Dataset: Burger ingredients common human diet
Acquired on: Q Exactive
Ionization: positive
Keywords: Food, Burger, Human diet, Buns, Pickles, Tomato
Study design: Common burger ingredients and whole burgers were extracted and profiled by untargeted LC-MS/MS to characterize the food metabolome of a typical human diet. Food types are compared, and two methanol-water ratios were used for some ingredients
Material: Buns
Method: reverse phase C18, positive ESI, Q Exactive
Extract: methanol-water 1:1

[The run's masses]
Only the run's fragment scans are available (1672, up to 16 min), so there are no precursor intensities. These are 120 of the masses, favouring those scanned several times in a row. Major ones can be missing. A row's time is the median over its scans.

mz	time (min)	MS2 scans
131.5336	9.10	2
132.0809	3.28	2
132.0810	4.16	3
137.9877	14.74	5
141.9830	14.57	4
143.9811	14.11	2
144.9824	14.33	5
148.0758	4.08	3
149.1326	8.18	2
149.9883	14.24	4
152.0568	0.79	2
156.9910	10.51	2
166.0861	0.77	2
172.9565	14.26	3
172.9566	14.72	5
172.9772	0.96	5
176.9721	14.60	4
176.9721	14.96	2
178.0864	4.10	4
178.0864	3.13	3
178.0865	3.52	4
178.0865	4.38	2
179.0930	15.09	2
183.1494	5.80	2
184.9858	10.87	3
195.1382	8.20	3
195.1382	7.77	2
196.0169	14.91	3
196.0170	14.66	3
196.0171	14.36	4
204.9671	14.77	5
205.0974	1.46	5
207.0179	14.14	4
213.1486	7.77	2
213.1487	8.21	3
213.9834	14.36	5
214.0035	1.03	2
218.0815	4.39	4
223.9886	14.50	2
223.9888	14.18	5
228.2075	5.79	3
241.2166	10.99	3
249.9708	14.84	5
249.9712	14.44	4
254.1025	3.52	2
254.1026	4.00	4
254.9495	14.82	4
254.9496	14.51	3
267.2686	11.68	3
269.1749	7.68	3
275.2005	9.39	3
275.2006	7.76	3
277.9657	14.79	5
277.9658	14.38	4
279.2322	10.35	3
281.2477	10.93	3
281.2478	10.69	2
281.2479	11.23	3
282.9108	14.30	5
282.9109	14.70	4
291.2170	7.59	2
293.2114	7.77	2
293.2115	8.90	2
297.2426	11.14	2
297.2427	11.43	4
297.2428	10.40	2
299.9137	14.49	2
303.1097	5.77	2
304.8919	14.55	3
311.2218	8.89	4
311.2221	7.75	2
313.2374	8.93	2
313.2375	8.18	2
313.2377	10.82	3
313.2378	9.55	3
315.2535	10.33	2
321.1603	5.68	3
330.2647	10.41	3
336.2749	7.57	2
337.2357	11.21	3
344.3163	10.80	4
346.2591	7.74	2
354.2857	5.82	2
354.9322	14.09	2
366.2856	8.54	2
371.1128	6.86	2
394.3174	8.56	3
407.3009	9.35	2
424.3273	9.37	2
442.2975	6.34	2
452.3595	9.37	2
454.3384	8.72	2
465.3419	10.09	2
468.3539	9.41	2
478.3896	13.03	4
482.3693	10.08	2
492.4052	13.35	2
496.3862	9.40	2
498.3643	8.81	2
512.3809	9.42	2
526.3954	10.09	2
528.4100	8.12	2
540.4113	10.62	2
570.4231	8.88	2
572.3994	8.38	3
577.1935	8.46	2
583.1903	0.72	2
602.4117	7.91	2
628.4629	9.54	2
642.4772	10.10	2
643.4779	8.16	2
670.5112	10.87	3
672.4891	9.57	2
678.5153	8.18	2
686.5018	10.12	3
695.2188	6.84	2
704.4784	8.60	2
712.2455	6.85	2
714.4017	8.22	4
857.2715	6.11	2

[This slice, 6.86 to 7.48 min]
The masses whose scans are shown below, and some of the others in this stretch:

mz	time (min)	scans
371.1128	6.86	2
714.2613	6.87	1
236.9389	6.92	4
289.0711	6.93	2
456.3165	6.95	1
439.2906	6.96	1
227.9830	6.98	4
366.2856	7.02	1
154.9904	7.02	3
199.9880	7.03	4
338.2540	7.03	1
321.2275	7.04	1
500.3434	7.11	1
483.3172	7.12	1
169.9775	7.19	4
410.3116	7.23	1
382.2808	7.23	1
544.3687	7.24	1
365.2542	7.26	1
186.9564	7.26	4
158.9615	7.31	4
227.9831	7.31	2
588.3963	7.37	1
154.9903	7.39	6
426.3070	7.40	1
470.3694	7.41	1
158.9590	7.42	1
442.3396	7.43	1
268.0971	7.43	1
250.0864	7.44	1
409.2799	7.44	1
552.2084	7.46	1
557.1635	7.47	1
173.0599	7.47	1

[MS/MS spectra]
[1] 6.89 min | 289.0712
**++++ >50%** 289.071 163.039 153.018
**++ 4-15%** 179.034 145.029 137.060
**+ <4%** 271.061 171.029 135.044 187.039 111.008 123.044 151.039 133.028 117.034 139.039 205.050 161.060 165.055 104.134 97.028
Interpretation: [M+H]+ of Eriodictyol (C15H12O6); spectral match. O=C1CC(c2ccc(O)c(O)c2)Oc2cc(O)cc(O)c21 Alternative with the same formula: O=C1c2cc(O)cc(O)c2OCC1c1ccc(O)c(O)c1. Class: Phenylpropanoids and polyketides > Flavonoids.
Assigned peaks: 111.008 = C5H3O3+; 117.034 = C8H5O+; 123.044 = C7H7O2+; 135.044 = C8H7O2+; 139.039 = C7H7O3+; 145.029 = C9H5O2+; 151.039 = C8H7O3+; 153.018 = C7H5O4+; 161.060 = C10H9O2+; 163.039 = C9H7O3+; 171.029 = C7H7O5+; 179.034 = C9H7O4+; 187.039 = C11H7O3+; 205.050 = C11H9O4+ (C4H4O2 lost); 271.061 = C15H11O5+ (H2O lost); 289.071 = precursor

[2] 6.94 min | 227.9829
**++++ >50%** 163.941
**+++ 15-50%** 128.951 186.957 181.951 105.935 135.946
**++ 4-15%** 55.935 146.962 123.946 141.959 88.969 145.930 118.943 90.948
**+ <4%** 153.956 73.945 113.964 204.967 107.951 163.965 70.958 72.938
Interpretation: Likely inorganic or metal-containing ion. (p = 0.80)

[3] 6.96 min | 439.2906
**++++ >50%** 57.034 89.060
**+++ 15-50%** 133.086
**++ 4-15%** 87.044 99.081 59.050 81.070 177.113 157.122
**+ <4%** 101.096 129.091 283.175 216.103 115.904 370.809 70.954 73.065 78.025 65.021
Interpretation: Ion formula C21H43O9+; adduct and structure open. This ion alone may not settle the call. (p = 0.95).
Assigned peaks: 57.034 = C3H5O+; 59.050 = C3H7O+; 81.070 = C6H9+; 87.044 = C4H7O2+; 89.060 = C4H9O2+; 99.081 = C6H11O+; 133.086 = C6H13O3+; 157.122 = C9H17O2+; 177.113 = C8H17O4+

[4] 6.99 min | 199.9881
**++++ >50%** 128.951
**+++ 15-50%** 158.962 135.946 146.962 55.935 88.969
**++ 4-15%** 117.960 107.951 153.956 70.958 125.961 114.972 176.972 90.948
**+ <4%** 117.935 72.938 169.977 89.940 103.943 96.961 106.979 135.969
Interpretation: Likely inorganic or metal-containing ion. (p = 0.80)

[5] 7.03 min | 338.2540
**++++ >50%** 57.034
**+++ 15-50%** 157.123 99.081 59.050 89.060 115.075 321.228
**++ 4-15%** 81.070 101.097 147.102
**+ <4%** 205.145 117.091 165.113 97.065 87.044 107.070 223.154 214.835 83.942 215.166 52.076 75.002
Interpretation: C16H36NO6+; most likely C16H32O6 as [M+NH4]+. No structure assigned. (p = 0.99). Class: Organooxygen compounds.
Candidates for C16H32O6 [M+NH4]+, with the chance of each: 0.15 C=CCOCC(C)OCC(C)OCC(C)OCCOCCO (in silico); 0.03 C=CCOCC(C)OCC(C)OCC(C)OCC(O)COC (in silico); 0.82 something else
Assigned peaks: 57.034 = C3H5O+; 59.050 = C3H7O+; 81.070 = C6H9+; 89.060 = C4H9O2+; 99.081 = C6H11O+; 101.097 = C6H13O+; 115.075 = C6H11O2+; 147.102 = C7H15O3+; 157.123 = C9H17O2+; 321.228 = C16H33O6+ (NH3 lost)

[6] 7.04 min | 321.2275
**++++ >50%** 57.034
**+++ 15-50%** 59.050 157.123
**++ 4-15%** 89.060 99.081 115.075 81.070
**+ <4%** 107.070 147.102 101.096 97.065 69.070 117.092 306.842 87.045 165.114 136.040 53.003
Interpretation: Appears at about the same time as scan 5, and together they fit one molecule, C16H32O6, as [M+NH4]+ there and [M+H]+ here. So this ion is probably C16H33O6+.
Assigned peaks: 57.034 = C3H5O+; 59.050 = C3H7O+; 81.070 = C6H9+; 89.060 = C4H9O2+; 99.081 = C6H11O+; 115.075 = C6H11O2+; 157.123 = C9H17O2+

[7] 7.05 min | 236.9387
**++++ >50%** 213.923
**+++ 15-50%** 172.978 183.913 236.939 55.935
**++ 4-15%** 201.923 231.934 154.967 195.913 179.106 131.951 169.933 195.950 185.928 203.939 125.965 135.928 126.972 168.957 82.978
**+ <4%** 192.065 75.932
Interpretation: Likely inorganic or metal-containing ion. (p = 0.80)

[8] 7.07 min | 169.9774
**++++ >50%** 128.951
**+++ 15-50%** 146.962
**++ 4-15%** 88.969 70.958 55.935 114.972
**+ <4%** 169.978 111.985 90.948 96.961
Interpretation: Likely inorganic or metal-containing ion. (p = 0.80)

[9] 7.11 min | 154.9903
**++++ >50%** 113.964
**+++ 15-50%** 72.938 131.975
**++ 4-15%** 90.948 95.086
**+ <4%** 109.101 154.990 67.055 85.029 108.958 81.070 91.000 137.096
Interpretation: Likely inorganic or metal-containing ion. (p = 0.80)

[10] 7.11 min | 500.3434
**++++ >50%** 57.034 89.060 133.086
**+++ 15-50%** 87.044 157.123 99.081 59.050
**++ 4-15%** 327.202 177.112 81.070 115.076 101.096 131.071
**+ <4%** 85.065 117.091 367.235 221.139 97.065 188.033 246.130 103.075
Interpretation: C23H50NO10+; most likely C23H46O10 as [M+NH4]+. No structure assigned. (p = 0.98).
Assigned peaks: 57.034 = C3H5O+; 59.050 = C3H7O+; 81.070 = C6H9+; 87.044 = C4H7O2+; 89.060 = C4H9O2+; 99.081 = C6H11O+; 101.096 = C6H13O+; 115.076 = C6H11O2+; 131.071 = C6H11O3+; 133.086 = C6H13O3+; 157.123 = C9H17O2+; 177.112 = C8H17O4+; 327.202 = C14H31O8+

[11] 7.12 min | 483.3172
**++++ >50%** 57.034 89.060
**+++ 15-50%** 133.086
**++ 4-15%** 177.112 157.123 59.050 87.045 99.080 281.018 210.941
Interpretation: Appears at about the same time as scan 10, and the two masses fit one molecule, C23H46O10, as [M+NH4]+ there and [M+H]+ here. So this ion is probably C23H47O10+.
Assigned peaks: 57.034 = C3H5O+; 59.050 = C3H7O+; 87.045 = C4H7O2+; 89.060 = C4H9O2+; 99.080 = C6H11O+; 133.086 = C6H13O3+; 157.123 = C9H17O2+; 177.112 = C8H17O4+

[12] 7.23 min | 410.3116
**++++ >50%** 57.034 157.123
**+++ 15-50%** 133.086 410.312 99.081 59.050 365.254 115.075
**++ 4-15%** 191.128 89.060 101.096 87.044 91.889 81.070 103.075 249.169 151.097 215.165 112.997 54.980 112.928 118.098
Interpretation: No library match. Candidate ion formulas, none certain: C20H44NO7+, score 0.75. If C20H44NO7+: assigned ions: 365.254 C18H37O7+, 249.169 C12H25O5+, 215.165 C12H23O3+, 191.128 C9H19O4+, 157.123 C9H17O2+, 151.097 C6H15O4+, 133.086 C6H13O3+, 115.075 C6H11O2+, 103.075 C5H11O2+, 101.096 C6H13O+, 99.081 C6H11O+, 89.060 C4H9O2+, 87.044 C4H7O2+, 81.070 C6H9+, 59.050 C3H7O+, 57.034 C3H5O+. Losses from the precursor: C2H7N to 365.254.

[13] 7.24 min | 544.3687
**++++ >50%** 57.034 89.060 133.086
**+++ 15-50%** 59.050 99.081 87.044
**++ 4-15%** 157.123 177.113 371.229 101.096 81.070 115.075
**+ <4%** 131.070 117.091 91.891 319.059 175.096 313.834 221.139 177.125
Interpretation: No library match. Candidate ion formulas, none certain: C25H54NO11+, score 0.22. Small ions: 157.123 C9H17O2+, 133.086 C6H13O3+, 115.075 C6H11O2+, 101.096 C6H13O+, 99.081 C6H11O+, 89.060 C4H9O2+, 87.044 C4H7O2+, 81.070 C6H9+, 59.050 C3H7O+, 57.034 C3H5O+. Possible markers: 133.086 (polyethylene glycol unit), 89.060 (polyethylene glycol unit).

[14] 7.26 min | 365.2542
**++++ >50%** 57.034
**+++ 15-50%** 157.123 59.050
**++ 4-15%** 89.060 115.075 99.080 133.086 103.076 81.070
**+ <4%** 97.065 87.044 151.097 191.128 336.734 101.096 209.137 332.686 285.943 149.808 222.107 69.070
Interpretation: Ion formula C18H37O7+; adduct and structure open. This ion alone may not settle the call. (p = 0.92).
Assigned peaks: 57.034 = C3H5O+; 59.050 = C3H7O+; 81.070 = C6H9+; 89.060 = C4H9O2+; 99.080 = C6H11O+; 103.076 = C5H11O2+; 115.075 = C6H11O2+; 133.086 = C6H13O3+; 157.123 = C9H17O2+

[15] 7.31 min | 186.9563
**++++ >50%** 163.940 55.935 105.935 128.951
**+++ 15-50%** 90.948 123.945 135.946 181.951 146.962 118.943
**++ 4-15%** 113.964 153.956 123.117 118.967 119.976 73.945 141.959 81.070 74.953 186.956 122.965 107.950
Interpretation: Likely inorganic or metal-containing ion. (p = 0.80)

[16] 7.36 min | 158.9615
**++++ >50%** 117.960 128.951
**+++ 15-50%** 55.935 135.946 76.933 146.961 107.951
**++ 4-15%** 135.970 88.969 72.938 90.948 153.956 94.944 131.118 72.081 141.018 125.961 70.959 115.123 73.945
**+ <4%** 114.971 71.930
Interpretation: Likely salt cluster ion. (p = 0.80)

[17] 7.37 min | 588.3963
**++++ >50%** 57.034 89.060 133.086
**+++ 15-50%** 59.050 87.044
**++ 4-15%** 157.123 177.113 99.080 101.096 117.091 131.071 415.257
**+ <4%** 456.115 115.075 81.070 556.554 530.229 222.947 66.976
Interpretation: C27H58NO12+; most likely C27H54O12 as [M+NH4]+. No structure assigned. (p = 0.99).
Assigned peaks: 57.034 = C3H5O+; 59.050 = C3H7O+; 87.044 = C4H7O2+; 89.060 = C4H9O2+; 99.080 = C6H11O+; 101.096 = C6H13O+; 117.091 = C6H13O2+; 131.071 = C6H11O3+; 133.086 = C6H13O3+; 157.123 = C9H17O2+; 177.113 = C8H17O4+

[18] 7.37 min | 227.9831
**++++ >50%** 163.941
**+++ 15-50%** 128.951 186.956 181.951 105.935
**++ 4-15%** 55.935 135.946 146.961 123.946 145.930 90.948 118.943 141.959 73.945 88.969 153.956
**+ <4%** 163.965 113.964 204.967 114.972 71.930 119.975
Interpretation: Likely inorganic or metal-containing ion. (p = 0.80)

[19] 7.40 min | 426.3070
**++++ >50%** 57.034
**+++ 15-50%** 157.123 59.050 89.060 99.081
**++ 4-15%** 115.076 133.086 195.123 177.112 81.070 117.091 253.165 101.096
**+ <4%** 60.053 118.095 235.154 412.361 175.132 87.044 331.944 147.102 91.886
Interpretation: C20H44NO8+; most likely C20H40O8 as [M+NH4]+. No structure assigned. (p = 0.89). Class: Organooxygen compounds.
Candidates for C20H40O8 [M+NH4]+, with the chance of each: 0.18 C=CCOCC(C)OCC(C)OCC(C)OCCOCCOCCOCCO (in silico); 0.82 something else
Assigned peaks: 57.034 = C3H5O+; 59.050 = C3H7O+; 81.070 = C6H9+; 89.060 = C4H9O2+; 99.081 = C6H11O+; 101.096 = C6H13O+; 115.076 = C6H11O2+; 117.091 = C6H13O2+; 133.086 = C6H13O3+; 157.123 = C9H17O2+; 177.112 = C8H17O4+; 195.123 = C8H19O5+; 253.165 = C11H25O6+

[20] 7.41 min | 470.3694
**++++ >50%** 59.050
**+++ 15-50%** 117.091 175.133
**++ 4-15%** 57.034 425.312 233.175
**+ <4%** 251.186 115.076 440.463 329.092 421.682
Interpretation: C23H52NO8+; most likely C23H48O8 as [M+NH4]+. No structure assigned. (p = 0.96). Class: Organooxygen compounds.
Candidates for C23H48O8 [M+NH4]+, with the chance of each: 0.19 CCOCC(C)OCC(C)OCC(C)OCC(C)OCC(C)OCC(C)OCC(C)O; 0.18 CCOC(C)COC(C)COC(C)COC(C)COC(C)COC(C)COC(C)CO; 0.63 something else
Assigned peaks: 57.034 = C3H5O+; 59.050 = C3H7O+; 117.091 = C6H13O2+; 175.133 = C9H19O3+; 233.175 = C12H25O4+; 425.312 = C21H45O8+ (C2H7N lost)

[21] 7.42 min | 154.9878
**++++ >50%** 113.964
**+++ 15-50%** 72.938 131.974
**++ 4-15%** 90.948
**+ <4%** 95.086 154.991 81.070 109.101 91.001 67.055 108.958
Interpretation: Likely inorganic or metal-containing ion. (p = 0.80)

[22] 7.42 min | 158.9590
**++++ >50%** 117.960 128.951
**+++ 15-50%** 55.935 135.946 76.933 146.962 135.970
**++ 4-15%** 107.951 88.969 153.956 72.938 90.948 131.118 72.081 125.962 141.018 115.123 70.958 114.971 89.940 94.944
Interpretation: Likely inorganic or metal-containing ion. (p = 0.80)

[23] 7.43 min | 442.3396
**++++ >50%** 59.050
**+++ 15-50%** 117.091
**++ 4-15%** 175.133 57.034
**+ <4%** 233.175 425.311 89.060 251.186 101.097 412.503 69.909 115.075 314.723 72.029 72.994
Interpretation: Likely PPG (7), CC(O)COC(C)COC(C)COC(C)COC(C)COC(C)COC(C)CO (C21H44O8, [M+NH4]+). (p = 0.86).
Candidates for C21H44O8 [M+NH4]+, with the chance of each: 0.86 PPG (7), CC(O)COC(C)COC(C)COC(C)COC(C)COC(C)COC(C)CO; 0.03 CC(O)COCC(C)OCC(C)OCC(C)OCC(C)OCC(C)OCC(C)O; 0.11 something else
Assigned peaks: 57.034 = C3H5O+; 59.050 = C3H7O+; 117.091 = C6H13O2+; 175.133 = C9H19O3+

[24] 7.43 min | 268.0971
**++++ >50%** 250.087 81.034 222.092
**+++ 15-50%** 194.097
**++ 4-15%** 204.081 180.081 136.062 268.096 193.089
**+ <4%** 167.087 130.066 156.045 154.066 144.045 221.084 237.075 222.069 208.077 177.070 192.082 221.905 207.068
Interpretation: C16H14NO3+; most likely C16H13NO3 as [M+H]+. No structure assigned. (p = 0.92).
Assigned peaks: 81.034 = C5H5O+; 180.081 = C13H10N+ (C3H4O3 lost); 194.097 = C14H12N+ (C2H2O3 lost); 204.081 = C15H10N+ (CH2O2 + H2O lost); 222.092 = C15H12NO+ (CH2O2 lost); 250.087 = C16H12NO2+ (H2O lost); 268.096 = precursor

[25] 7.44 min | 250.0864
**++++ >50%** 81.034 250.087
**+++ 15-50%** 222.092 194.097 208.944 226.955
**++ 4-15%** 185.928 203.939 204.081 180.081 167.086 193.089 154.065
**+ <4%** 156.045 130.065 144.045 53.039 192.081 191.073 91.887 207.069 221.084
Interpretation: Elutes with scan 24, and the two masses fit one molecule, C16H13NO3, as [M+H]+ there and [M+H-H2O]+ here. So this ion is probably C16H12NO2+.
Assigned peaks: 81.034 = C5H5O+; 154.065 = C11H8N+ (C5H4O2 lost); 167.086 = C13H11+ (C3HNO2 lost); 180.081 = C13H10N+ (C3H2O2 lost); 194.097 = C14H12N+ (C2O2 lost); 204.081 = C15H10N+ (CH2O2 lost); 222.092 = C15H12NO+ (CO lost); 250.087 = precursor

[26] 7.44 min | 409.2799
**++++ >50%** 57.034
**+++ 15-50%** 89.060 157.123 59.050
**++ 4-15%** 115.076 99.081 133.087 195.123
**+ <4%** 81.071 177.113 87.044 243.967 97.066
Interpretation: Elutes with scan 19, and the two masses fit one molecule, C20H40O8, as [M+NH4]+ there and [M+H]+ here. So this ion is probably C20H41O8+.
Candidates for C20H40O8 [M+H]+, with the chance of each: 0.18 C=CCOCC(C)OCC(C)OCC(C)OCCOCCOCCOCCO (in silico); 0.82 something else
Assigned peaks: 57.034 = C3H5O+; 59.050 = C3H7O+; 89.060 = C4H9O2+; 99.081 = C6H11O+; 115.076 = C6H11O2+; 133.087 = C6H13O3+; 157.123 = C9H17O2+; 195.123 = C8H19O5+

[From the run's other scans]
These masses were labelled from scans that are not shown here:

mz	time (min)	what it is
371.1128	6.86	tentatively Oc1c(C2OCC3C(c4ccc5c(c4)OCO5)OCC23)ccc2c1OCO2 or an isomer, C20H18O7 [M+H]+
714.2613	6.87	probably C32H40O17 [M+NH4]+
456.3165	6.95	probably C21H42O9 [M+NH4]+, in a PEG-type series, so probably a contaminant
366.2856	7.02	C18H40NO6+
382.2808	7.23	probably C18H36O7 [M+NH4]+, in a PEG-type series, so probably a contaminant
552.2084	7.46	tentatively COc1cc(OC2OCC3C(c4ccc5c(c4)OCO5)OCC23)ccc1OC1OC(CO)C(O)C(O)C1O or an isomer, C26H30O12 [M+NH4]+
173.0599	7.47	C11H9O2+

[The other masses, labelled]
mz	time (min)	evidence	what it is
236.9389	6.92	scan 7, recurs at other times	probably an inorganic or metal-containing ion (perhaps background, or a peak's tail)
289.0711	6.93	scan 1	putatively Eriodictyol or an isomer, C15H12O6 [M+H]+
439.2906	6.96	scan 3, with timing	probably [M+H]+ of the molecule that gives 456.3165 (C21H42O9), in a PEG-type series, so probably a contaminant
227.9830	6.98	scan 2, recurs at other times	probably an inorganic or metal-containing ion (perhaps background, or a peak's tail)
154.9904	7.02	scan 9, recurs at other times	probably an inorganic or metal-containing ion (perhaps background, or a peak's tail)
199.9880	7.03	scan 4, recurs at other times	probably an inorganic or metal-containing ion (perhaps background, or a peak's tail)
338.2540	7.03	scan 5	probably C16H32O6 [M+NH4]+, in a PEG-type series, so probably a contaminant
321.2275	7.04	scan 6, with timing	probably [M+H]+ of the molecule that gives 338.2540 (C16H32O6), in a PEG-type series, so probably a contaminant
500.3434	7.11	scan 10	probably C23H46O10 [M+NH4]+, in a PEG-type series, so probably a contaminant
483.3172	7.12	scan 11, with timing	probably [M+H]+ of the molecule that gives 500.3434 (C23H46O10), in a PEG-type series, so probably a contaminant
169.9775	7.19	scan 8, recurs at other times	probably an inorganic or metal-containing ion (perhaps background, or a peak's tail)
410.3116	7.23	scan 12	no label
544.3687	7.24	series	likely a PEG-type polymer or detergent, one of a series with steps of C2H4O
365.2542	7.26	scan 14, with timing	probably [M+H]+ of the molecule that gives 382.2808 (C18H36O7), in a PEG-type series, so probably a contaminant
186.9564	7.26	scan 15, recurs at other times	probably an inorganic or metal-containing ion (perhaps background, or a peak's tail)
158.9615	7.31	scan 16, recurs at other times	probably a salt cluster ion (perhaps background, or a peak's tail)
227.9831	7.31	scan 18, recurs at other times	probably an inorganic or metal-containing ion (perhaps background, or a peak's tail)
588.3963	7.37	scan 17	probably C27H54O12 [M+NH4]+, in a PEG-type series, so probably a contaminant
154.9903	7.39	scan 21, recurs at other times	probably an inorganic or metal-containing ion (perhaps background, or a peak's tail)
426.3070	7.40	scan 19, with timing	probably [M+NH4]+ of the molecule that gives 409.2799 (C20H40O8), in a PEG-type series, so probably a contaminant
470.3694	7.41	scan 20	probably C23H48O8 [M+NH4]+
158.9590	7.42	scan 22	probably an inorganic or metal-containing ion
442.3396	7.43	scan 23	likely PPG (7), C21H44O8 [M+NH4]+, usually a lab contaminant
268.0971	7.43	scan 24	probably C16H13NO3 [M+H]+
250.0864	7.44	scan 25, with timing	probably [M+H-H2O]+ of the molecule that gives 268.0971 (C16H13NO3)
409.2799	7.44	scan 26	probably C20H40O8 [M+H]+, in a PEG-type series, so probably a contaminant
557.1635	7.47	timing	probably [M+Na]+ of the molecule that gives 552.2084 (C26H30O12)

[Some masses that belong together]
- At 6.95 min, 2 masses probably come from one molecule, C21H42O9, in a PEG-type series, so probably a contaminant: 456.3165 [M+NH4]+ and 439.2906 [M+H]+.
- At 7.03 min, 2 masses probably come from one molecule, C16H32O6, in a PEG-type series, so probably a contaminant: 338.2540 [M+NH4]+ and 321.2275 [M+H]+.
- At 7.11 min, 2 masses probably come from one molecule, C23H46O10, in a PEG-type series, so probably a contaminant: 500.3434 [M+NH4]+ and 483.3172 [M+H]+.
- At 7.23 min, 2 masses probably come from one molecule, C18H36O7, in a PEG-type series, so probably a contaminant: 382.2808 [M+NH4]+ and 365.2542 [M+H]+.
- At 7.43 min, 2 masses probably come from one molecule, C16H13NO3: 268.0971 [M+H]+ and 250.0864 [M+H-H2O]+.
- At 7.44 min, 2 masses probably come from one molecule, C20H40O8, in a PEG-type series, so probably a contaminant: 409.2799 [M+H]+ and 426.3070 [M+NH4]+.
- At 7.46 min, 2 masses probably come from one molecule, tentatively COc1cc(OC2OCC3C(c4ccc5c(c4)OCO5)OCC23)ccc1OC1OC(CO)C(O)C(O)C1O or an isomer (C26H30O12): 552.2084 [M+NH4]+ and 557.1635 [M+Na]+.